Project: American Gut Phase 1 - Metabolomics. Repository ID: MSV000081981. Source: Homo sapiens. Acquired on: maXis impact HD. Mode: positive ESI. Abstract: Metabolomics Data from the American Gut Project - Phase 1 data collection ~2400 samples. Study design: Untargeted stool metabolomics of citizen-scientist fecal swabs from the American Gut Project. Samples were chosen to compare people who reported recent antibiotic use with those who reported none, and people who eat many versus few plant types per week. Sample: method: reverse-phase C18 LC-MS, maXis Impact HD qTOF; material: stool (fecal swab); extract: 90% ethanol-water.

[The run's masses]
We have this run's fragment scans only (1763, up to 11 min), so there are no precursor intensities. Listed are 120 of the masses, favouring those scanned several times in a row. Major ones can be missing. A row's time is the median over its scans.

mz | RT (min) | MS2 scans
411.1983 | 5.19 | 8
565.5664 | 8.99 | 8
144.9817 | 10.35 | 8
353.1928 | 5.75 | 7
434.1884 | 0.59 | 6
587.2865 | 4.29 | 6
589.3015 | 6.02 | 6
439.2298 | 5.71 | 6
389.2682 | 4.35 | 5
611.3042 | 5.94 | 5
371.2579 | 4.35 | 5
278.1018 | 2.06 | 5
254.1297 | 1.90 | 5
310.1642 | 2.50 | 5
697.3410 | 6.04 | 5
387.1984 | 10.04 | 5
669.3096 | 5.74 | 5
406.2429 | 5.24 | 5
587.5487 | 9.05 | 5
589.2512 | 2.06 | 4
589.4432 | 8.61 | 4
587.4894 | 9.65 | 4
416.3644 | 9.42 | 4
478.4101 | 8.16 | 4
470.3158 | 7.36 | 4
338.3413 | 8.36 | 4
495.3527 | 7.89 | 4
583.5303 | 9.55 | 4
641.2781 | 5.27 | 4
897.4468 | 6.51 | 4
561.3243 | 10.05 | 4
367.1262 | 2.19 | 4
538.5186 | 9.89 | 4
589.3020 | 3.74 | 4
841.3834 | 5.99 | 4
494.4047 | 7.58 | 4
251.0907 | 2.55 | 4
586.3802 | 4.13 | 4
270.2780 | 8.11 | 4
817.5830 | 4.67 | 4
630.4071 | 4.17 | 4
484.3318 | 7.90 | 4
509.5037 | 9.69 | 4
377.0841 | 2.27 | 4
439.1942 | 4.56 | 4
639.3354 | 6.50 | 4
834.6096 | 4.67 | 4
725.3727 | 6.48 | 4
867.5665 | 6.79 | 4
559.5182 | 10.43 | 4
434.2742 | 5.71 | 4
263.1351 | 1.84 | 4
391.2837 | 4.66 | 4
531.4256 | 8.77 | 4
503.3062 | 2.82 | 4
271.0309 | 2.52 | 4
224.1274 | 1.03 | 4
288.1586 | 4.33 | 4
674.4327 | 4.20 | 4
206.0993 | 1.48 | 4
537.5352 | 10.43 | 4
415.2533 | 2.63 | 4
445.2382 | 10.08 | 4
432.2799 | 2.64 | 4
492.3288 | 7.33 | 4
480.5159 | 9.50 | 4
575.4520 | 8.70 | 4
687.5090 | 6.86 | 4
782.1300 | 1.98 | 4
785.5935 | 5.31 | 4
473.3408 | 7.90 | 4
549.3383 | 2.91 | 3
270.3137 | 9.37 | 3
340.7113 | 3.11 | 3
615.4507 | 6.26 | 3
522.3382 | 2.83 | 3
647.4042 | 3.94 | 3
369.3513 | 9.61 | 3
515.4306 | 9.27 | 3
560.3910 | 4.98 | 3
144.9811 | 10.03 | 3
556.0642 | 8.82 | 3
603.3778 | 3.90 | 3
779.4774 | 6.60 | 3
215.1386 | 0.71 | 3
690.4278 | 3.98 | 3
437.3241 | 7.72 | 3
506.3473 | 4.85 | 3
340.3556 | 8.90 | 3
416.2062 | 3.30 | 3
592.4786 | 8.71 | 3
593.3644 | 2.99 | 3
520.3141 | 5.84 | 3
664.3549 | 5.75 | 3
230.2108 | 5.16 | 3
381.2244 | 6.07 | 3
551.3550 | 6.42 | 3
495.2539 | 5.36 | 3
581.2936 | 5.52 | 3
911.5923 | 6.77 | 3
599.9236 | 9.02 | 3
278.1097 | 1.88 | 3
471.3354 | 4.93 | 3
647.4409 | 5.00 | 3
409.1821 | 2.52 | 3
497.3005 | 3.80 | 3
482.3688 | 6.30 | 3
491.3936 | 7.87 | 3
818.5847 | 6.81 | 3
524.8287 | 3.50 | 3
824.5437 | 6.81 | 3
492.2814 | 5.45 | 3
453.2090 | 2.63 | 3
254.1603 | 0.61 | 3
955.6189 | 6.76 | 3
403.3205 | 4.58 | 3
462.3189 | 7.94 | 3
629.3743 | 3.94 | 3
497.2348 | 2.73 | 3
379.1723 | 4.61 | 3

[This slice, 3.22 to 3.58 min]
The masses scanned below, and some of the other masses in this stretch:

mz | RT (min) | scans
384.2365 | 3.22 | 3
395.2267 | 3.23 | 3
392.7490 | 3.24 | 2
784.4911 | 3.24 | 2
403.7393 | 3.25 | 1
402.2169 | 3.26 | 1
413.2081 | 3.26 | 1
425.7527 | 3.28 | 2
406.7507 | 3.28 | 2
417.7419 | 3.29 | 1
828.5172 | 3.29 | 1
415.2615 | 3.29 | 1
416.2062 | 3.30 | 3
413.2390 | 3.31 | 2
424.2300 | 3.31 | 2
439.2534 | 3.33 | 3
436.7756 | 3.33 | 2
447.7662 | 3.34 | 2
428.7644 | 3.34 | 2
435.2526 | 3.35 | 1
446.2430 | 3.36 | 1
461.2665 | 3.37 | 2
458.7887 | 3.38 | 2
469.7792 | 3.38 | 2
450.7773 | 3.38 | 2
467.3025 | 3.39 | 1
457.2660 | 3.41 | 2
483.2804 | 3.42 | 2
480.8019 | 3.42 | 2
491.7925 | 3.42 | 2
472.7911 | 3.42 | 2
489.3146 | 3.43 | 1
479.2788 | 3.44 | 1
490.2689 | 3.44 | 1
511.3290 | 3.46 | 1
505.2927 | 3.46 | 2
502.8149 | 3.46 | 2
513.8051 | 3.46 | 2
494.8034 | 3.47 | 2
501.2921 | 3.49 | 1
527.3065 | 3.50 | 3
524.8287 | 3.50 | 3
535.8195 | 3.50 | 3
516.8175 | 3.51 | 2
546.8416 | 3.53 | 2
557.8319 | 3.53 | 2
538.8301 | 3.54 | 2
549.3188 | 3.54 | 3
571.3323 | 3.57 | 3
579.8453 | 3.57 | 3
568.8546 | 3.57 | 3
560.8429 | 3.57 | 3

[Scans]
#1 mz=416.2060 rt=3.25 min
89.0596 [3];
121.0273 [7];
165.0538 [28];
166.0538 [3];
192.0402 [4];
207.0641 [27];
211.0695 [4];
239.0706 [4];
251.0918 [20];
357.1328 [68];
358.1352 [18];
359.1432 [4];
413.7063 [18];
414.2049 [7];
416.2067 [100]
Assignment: Ion formula probably C23H30NO6+.
Fragment ions: m/z 416.2067 C23H30NO6+ precursor; m/z 357.1328 C20H21O6+ (C3H9N lost); m/z 251.0918 C13H15O5+ (C10H15NO lost); m/z 239.0706 C15H11O3+ (C8H19NO3 lost); m/z 207.0641 C11H11O4+; m/z 165.0538 C9H9O3+; m/z 121.0273 C7H5O2+

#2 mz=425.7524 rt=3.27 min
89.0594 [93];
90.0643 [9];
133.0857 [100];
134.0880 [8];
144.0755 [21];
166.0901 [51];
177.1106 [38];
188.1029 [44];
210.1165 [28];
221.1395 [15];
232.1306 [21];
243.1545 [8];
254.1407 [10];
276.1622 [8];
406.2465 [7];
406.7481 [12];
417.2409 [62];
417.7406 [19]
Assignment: Low-mass fragments fit 144.0755 C5H10N3O2+, 133.0857 C6H13O3+, 89.0594 C4H9O2+. Commonly read as 133.0857 (polyethylene glycol unit), 89.0594 (polyethylene glycol unit), though other structures fit. No formula scored well. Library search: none.

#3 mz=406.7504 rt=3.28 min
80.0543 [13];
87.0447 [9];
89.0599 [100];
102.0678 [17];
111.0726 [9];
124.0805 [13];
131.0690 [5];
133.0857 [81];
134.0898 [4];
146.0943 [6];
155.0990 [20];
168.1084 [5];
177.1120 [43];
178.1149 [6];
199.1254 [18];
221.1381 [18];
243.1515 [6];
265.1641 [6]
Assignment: Low-mass fragments fit 133.0857 C6H13O3+, 89.0599 C4H9O2+. Commonly read as 133.0857 (polyethylene glycol unit), 89.0599 (polyethylene glycol unit), though other structures fit. No formula scored well. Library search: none.

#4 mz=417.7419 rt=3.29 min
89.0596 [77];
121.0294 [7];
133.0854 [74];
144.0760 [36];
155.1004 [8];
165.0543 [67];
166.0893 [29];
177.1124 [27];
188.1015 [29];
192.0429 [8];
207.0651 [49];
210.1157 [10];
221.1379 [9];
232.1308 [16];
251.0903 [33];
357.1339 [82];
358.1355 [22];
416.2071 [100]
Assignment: Low-mass fragments fit 144.0760 C5H10N3O2+, 89.0596 C4H9O2+. Commonly read as 89.0596 (polyethylene glycol unit), though other structures fit. No formula scored well. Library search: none.

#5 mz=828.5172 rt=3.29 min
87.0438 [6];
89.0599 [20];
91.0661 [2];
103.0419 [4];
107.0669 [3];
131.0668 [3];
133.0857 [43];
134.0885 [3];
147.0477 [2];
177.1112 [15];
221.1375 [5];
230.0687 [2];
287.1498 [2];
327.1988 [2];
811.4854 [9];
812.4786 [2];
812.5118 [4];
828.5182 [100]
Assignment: Tentatively OCCOCCOCCOCCOCCOCCOCCOCCOCCOCCOCCOCCOCCOCCOCCOCCOCCOCCO (C36H74O19, [M+NH4]+). Likely class: Organooxygen compounds.
Fragment ions: m/z 828.5182 C36H78NO19+ precursor; m/z 812.4786 C35H74NO19+ (CH4 lost); m/z 811.4854 C36H75O19+ (NH3 lost); m/z 327.1988 C14H31O8+; m/z 221.1375 C10H21O5+; m/z 177.1112 C8H17O4+; m/z 133.0857 C6H13O3+; m/z 89.0599 C4H9O2+; m/z 87.0438 C4H7O2+
Possible structures for C36H74O19 [M+NH4]+ (probability): 0.61 OCCOCCOCCOCCOCCOCCOCCOCCOCCOCCOCCOCCOCCOCCOCCOCCOCCOCCO; 0.39 something else

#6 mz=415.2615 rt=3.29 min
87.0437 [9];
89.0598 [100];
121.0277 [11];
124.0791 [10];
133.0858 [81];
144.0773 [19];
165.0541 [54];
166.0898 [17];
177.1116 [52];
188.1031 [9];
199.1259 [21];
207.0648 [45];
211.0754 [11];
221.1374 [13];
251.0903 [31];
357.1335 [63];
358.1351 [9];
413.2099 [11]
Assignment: Low-mass fragments fit 133.0858 C6H13O3+, 89.0598 C4H9O2+, 87.0437 C4H7O2+. Commonly read as 133.0858 (polyethylene glycol unit), 89.0598 (polyethylene glycol unit), though other structures fit. No formula scored well. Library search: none.

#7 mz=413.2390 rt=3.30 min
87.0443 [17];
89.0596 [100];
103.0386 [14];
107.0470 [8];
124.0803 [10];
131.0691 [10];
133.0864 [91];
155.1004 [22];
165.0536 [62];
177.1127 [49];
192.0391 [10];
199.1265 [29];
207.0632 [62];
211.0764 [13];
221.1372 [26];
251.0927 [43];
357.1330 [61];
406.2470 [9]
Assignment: Ion formula probably C18H37O10+. A better scan would help confirm this.
Fragment ions: m/z 221.1372 C10H21O5+ (C8H16O5 lost); m/z 165.0536 C9H9O3+; m/z 133.0864 C6H13O3+; m/z 131.0691 C6H11O3+; m/z 103.0386 C4H7O3+; m/z 89.0596 C4H9O2+; m/z 87.0443 C4H7O2+
Possible structures for C18H36O10 [M+H]+ (probability): 0.13 OCCOCCOCCOC=COCCOCCOCCOCCOCCO; 0.87 something else

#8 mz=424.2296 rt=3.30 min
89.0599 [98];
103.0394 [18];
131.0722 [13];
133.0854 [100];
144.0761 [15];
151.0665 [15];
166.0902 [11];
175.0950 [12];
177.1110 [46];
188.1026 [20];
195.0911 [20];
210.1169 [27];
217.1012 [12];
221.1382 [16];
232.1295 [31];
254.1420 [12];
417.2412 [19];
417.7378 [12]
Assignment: Probably not a sample metabolite as such: magnesium adduct ion, MgC16H37N4O5Cl+.

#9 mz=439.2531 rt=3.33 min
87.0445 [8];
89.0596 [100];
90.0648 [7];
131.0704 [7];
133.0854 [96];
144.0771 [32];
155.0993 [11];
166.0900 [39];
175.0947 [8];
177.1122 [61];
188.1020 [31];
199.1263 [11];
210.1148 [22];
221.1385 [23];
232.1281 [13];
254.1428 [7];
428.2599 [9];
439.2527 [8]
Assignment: Ion formula probably C20H39O10+. Another ion of the same compound would help confirm this.
Fragment ions: m/z 439.2527 C20H39O10+ precursor; m/z 221.1385 C10H21O5+; m/z 177.1122 C8H17O4+; m/z 133.0854 C6H13O3+; m/z 131.0704 C6H11O3+; m/z 89.0596 C4H9O2+; m/z 87.0445 C4H7O2+

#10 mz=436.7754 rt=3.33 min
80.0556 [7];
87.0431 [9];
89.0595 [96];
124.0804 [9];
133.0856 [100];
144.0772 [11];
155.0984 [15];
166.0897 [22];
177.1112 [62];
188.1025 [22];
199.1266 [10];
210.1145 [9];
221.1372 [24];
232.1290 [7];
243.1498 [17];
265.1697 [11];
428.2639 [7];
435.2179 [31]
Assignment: Low-mass fragments fit 133.0856 C6H13O3+, 89.0595 C4H9O2+, 87.0431 C4H7O2+. Commonly read as 133.0856 (polyethylene glycol unit), 89.0595 (polyethylene glycol unit), though other structures fit. No formula scored well. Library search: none.

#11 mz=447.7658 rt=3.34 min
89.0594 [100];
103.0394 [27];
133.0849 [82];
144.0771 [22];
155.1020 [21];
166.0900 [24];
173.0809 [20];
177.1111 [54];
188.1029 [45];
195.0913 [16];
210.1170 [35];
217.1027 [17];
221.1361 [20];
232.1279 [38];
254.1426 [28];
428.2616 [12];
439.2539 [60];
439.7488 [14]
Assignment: Low-mass fragments fit 103.0394 C4H7O3+, 89.0594 C4H9O2+. Commonly read as 89.0594 (polyethylene glycol unit), though other structures fit. No formula scored well. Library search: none.

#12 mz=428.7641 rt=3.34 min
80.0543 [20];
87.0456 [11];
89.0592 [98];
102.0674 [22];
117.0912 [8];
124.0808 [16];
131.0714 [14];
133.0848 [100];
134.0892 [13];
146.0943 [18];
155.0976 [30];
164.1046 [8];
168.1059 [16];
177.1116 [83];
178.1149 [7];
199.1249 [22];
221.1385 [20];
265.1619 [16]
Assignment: Low-mass fragments fit 117.0912 C6H13O2+, 89.0592 C4H9O2+. Commonly read as 89.0592 (polyethylene glycol unit), though other structures fit. No formula scored well. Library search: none.

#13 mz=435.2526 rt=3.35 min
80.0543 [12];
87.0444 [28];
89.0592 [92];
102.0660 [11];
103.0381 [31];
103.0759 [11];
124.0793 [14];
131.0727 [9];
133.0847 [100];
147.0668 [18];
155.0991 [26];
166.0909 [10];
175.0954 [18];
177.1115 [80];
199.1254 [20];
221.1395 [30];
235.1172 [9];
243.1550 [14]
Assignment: Low-mass fragments fit 103.0759 C5H11O2+, 103.0381 C4H7O3+, 89.0592 C4H9O2+, 87.0444 C4H7O2+. Commonly read as 89.0592 (polyethylene glycol unit), though other structures fit. No formula scored well. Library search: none.

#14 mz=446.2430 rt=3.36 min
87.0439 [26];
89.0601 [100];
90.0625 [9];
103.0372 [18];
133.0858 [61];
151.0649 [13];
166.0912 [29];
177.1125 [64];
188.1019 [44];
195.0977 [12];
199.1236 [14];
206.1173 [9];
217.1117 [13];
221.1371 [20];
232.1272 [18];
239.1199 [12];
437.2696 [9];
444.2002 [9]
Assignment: Probably not a sample metabolite as such: magnesium adduct ion, MgC14H38N4O10+.

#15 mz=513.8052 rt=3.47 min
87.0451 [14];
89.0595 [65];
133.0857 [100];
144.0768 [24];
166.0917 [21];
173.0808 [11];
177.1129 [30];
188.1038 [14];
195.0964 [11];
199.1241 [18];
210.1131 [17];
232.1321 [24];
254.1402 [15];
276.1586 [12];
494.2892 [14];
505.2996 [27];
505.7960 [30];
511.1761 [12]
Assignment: Low-mass fragments fit 133.0857 C6H13O3+, 89.0595 C4H9O2+. Commonly read as 133.0857 (polyethylene glycol unit), 89.0595 (polyethylene glycol unit), though other structures fit. No formula scored well. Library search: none.

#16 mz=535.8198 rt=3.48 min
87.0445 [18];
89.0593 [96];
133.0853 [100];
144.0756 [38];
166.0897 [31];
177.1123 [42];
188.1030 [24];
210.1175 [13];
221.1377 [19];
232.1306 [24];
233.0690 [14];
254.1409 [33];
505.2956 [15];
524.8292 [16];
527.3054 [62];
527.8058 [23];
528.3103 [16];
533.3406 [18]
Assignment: Low-mass fragments fit 144.0756 C5H10N3O2+, 89.0593 C4H9O2+, 87.0445 C4H7O2+. Commonly read as 89.0593 (polyethylene glycol unit), though other structures fit. No formula scored well. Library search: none.

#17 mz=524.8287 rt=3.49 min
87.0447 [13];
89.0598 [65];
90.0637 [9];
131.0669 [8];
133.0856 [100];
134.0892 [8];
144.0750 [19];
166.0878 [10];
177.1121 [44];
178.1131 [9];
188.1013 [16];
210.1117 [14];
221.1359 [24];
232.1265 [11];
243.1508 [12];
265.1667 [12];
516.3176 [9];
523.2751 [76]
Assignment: Low-mass fragments fit 133.0856 C6H13O3+, 89.0598 C4H9O2+. Commonly read as 133.0856 (polyethylene glycol unit), 89.0598 (polyethylene glycol unit), though other structures fit. No formula scored well. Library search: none.

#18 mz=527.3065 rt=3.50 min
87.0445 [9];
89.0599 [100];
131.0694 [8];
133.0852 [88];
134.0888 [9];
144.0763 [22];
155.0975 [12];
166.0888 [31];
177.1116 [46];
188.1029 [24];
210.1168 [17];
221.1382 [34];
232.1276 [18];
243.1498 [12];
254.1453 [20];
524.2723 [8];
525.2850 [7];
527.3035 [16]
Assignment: Ion formula probably C24H47O12+. A better scan would help confirm this.
Fragment ions: m/z 527.3035 C24H47O12+ precursor; m/z 221.1382 C10H21O5+; m/z 177.1116 C8H17O4+; m/z 133.0852 C6H13O3+; m/z 131.0694 C6H11O3+; m/z 89.0599 C4H9O2+; m/z 87.0445 C4H7O2+

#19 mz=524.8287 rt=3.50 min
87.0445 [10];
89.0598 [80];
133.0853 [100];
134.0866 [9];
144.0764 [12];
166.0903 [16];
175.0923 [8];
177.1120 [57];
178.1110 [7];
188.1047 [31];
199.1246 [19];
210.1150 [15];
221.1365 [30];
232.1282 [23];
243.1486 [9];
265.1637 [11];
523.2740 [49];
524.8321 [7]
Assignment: Low-mass fragments fit 89.0598 C4H9O2+, 87.0445 C4H7O2+. Commonly read as 89.0598 (polyethylene glycol unit), though other structures fit. No formula scored well. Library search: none.

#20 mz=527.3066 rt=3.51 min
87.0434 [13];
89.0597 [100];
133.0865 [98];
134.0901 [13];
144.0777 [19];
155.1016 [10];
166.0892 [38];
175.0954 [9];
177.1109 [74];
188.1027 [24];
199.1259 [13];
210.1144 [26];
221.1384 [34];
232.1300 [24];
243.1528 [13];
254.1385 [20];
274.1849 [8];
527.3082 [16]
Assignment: Ion formula probably C24H47O12+. A better scan would help confirm this.
Fragment ions: m/z 527.3082 C24H47O12+ precursor; m/z 221.1384 C10H21O5+; m/z 177.1109 C8H17O4+; m/z 175.0954 C8H15O4+; m/z 133.0865 C6H13O3+; m/z 89.0597 C4H9O2+; m/z 87.0434 C4H7O2+

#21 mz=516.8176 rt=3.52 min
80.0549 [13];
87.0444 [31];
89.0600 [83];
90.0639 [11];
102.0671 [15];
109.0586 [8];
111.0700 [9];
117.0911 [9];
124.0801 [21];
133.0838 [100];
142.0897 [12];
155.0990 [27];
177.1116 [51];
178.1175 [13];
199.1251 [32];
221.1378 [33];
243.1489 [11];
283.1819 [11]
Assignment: Low-mass fragments fit 117.0911 C6H13O2+, 89.0600 C4H9O2+, 87.0444 C4H7O2+. Commonly read as 89.0600 (polyethylene glycol unit), though other structures fit. No formula scored well. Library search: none.

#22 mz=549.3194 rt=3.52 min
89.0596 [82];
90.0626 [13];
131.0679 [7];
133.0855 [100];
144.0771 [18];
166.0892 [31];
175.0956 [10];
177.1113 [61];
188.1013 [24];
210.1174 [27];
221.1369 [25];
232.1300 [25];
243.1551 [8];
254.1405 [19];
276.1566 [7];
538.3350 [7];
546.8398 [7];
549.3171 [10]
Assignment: Low-mass fragments fit 133.0855 C6H13O3+, 89.0596 C4H9O2+. Commonly read as 133.0855 (polyethylene glycol unit), 89.0596 (polyethylene glycol unit), though other structures fit. No formula scored well. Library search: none.

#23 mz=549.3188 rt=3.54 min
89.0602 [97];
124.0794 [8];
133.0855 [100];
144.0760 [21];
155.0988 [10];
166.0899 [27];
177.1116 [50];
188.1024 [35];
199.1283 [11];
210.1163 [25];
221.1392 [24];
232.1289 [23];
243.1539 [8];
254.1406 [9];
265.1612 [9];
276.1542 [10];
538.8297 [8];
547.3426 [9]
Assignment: Low-mass fragments fit 144.0760 C5H10N3O2+, 133.0855 C6H13O3+, 89.0602 C4H9O2+. Commonly read as 133.0855 (polyethylene glycol unit), 89.0602 (polyethylene glycol unit), though other structures fit. No formula scored well. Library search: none.

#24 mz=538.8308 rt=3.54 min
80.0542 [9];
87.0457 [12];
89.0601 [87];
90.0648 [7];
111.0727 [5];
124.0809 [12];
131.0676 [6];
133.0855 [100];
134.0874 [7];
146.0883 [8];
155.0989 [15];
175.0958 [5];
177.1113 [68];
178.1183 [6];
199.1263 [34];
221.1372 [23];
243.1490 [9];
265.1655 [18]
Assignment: Low-mass fragments fit 133.0855 C6H13O3+, 89.0601 C4H9O2+. Commonly read as 133.0855 (polyethylene glycol unit), 89.0601 (polyethylene glycol unit), though other structures fit. No formula scored well. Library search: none.

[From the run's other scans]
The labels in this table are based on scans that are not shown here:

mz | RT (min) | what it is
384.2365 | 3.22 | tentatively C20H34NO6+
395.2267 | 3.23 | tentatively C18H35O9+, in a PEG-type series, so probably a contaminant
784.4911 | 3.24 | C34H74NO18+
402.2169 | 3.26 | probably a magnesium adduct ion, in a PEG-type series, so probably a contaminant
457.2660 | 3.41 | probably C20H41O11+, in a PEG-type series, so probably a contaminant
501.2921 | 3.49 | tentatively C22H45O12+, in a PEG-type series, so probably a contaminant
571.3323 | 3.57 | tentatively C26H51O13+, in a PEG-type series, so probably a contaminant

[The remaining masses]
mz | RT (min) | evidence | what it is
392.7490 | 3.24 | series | likely an ethoxylated polymer, in a series 44.026 Da apart in neutral mass
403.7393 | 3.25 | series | likely an ethoxylated polymer, in a series 44.026 Da apart in neutral mass
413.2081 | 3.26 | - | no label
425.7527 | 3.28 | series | likely an ethoxylated polymer, in a series 44.026 Da apart in neutral mass
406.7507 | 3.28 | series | likely an ethoxylated polymer, in a series 44.026 Da apart in neutral mass
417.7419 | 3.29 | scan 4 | no label
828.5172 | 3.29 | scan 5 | tentatively OCCOCCOCCOCCOCCOCCOCCOCCOCCOCCOCCOCCOCCOCCOCCOCCOCCOCCO, C36H74O19 [M+NH4]+, usually a lab contaminant
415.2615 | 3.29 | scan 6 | no label
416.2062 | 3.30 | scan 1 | tentatively C23H30NO6+
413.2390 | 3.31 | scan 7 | tentatively C18H37O10+, in a PEG-type series, so probably a contaminant
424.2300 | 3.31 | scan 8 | probably a magnesium adduct ion, in a PEG-type series, so probably a contaminant
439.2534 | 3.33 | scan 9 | tentatively C20H39O10+, in a PEG-type series, so probably a contaminant
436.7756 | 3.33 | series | likely an ethoxylated polymer, in a series 44.026 Da apart in neutral mass
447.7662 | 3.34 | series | likely an ethoxylated polymer, in a series 44.026 Da apart in neutral mass
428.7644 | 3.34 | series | likely an ethoxylated polymer, in a series 44.026 Da apart in neutral mass
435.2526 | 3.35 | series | likely an ethoxylated polymer, in a series 44.026 Da apart in neutral mass
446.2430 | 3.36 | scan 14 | probably a magnesium adduct ion, in a PEG-type series, so probably a contaminant
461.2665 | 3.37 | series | likely an ethoxylated polymer, in a series 44.026 Da apart in neutral mass
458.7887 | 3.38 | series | likely an ethoxylated polymer, in a series 44.026 Da apart in neutral mass
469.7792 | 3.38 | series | likely an ethoxylated polymer, in a series 44.026 Da apart in neutral mass
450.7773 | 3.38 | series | likely an ethoxylated polymer, in a series 44.026 Da apart in neutral mass
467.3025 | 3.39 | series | likely an ethoxylated polymer, in a series 44.026 Da apart in neutral mass
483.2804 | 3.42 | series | likely an ethoxylated polymer, in a series 44.026 Da apart in neutral mass
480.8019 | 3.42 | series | likely an ethoxylated polymer, in a series 44.026 Da apart in neutral mass
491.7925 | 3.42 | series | likely an ethoxylated polymer, in a series 44.026 Da apart in neutral mass
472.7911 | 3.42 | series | likely an ethoxylated polymer, in a series 44.026 Da apart in neutral mass
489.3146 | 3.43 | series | likely an ethoxylated polymer, in a series 44.026 Da apart in neutral mass
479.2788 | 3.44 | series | likely an ethoxylated polymer, in a series 44.026 Da apart in neutral mass
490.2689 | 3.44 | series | likely an ethoxylated polymer, in a series 44.026 Da apart in neutral mass
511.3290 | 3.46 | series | likely an ethoxylated polymer, in a series 44.026 Da apart in neutral mass
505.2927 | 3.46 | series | likely an ethoxylated polymer, in a series 44.026 Da apart in neutral mass
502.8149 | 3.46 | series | likely an ethoxylated polymer, in a series 44.026 Da apart in neutral mass
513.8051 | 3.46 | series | likely an ethoxylated polymer, in a series 44.026 Da apart in neutral mass
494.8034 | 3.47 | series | likely an ethoxylated polymer, in a series 44.026 Da apart in neutral mass
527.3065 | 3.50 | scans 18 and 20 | tentatively C24H47O12+, in a PEG-type series, so probably a contaminant
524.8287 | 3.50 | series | likely an ethoxylated polymer, in a series 44.026 Da apart in neutral mass
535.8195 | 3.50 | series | likely an ethoxylated polymer, in a series 44.026 Da apart in neutral mass
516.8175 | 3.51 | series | likely an ethoxylated polymer, in a series 44.026 Da apart in neutral mass
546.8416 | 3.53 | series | likely an ethoxylated polymer, in a series 44.026 Da apart in neutral mass
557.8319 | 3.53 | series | likely an ethoxylated polymer, in a series 44.026 Da apart in neutral mass
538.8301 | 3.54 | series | likely an ethoxylated polymer, in a series 44.026 Da apart in neutral mass
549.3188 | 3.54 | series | likely an ethoxylated polymer, in a series 44.026 Da apart in neutral mass
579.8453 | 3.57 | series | likely an ethoxylated polymer, in a series 44.026 Da apart in neutral mass
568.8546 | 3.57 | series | likely an ethoxylated polymer, in a series 44.026 Da apart in neutral mass
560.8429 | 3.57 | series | likely an ethoxylated polymer, in a series 44.026 Da apart in neutral mass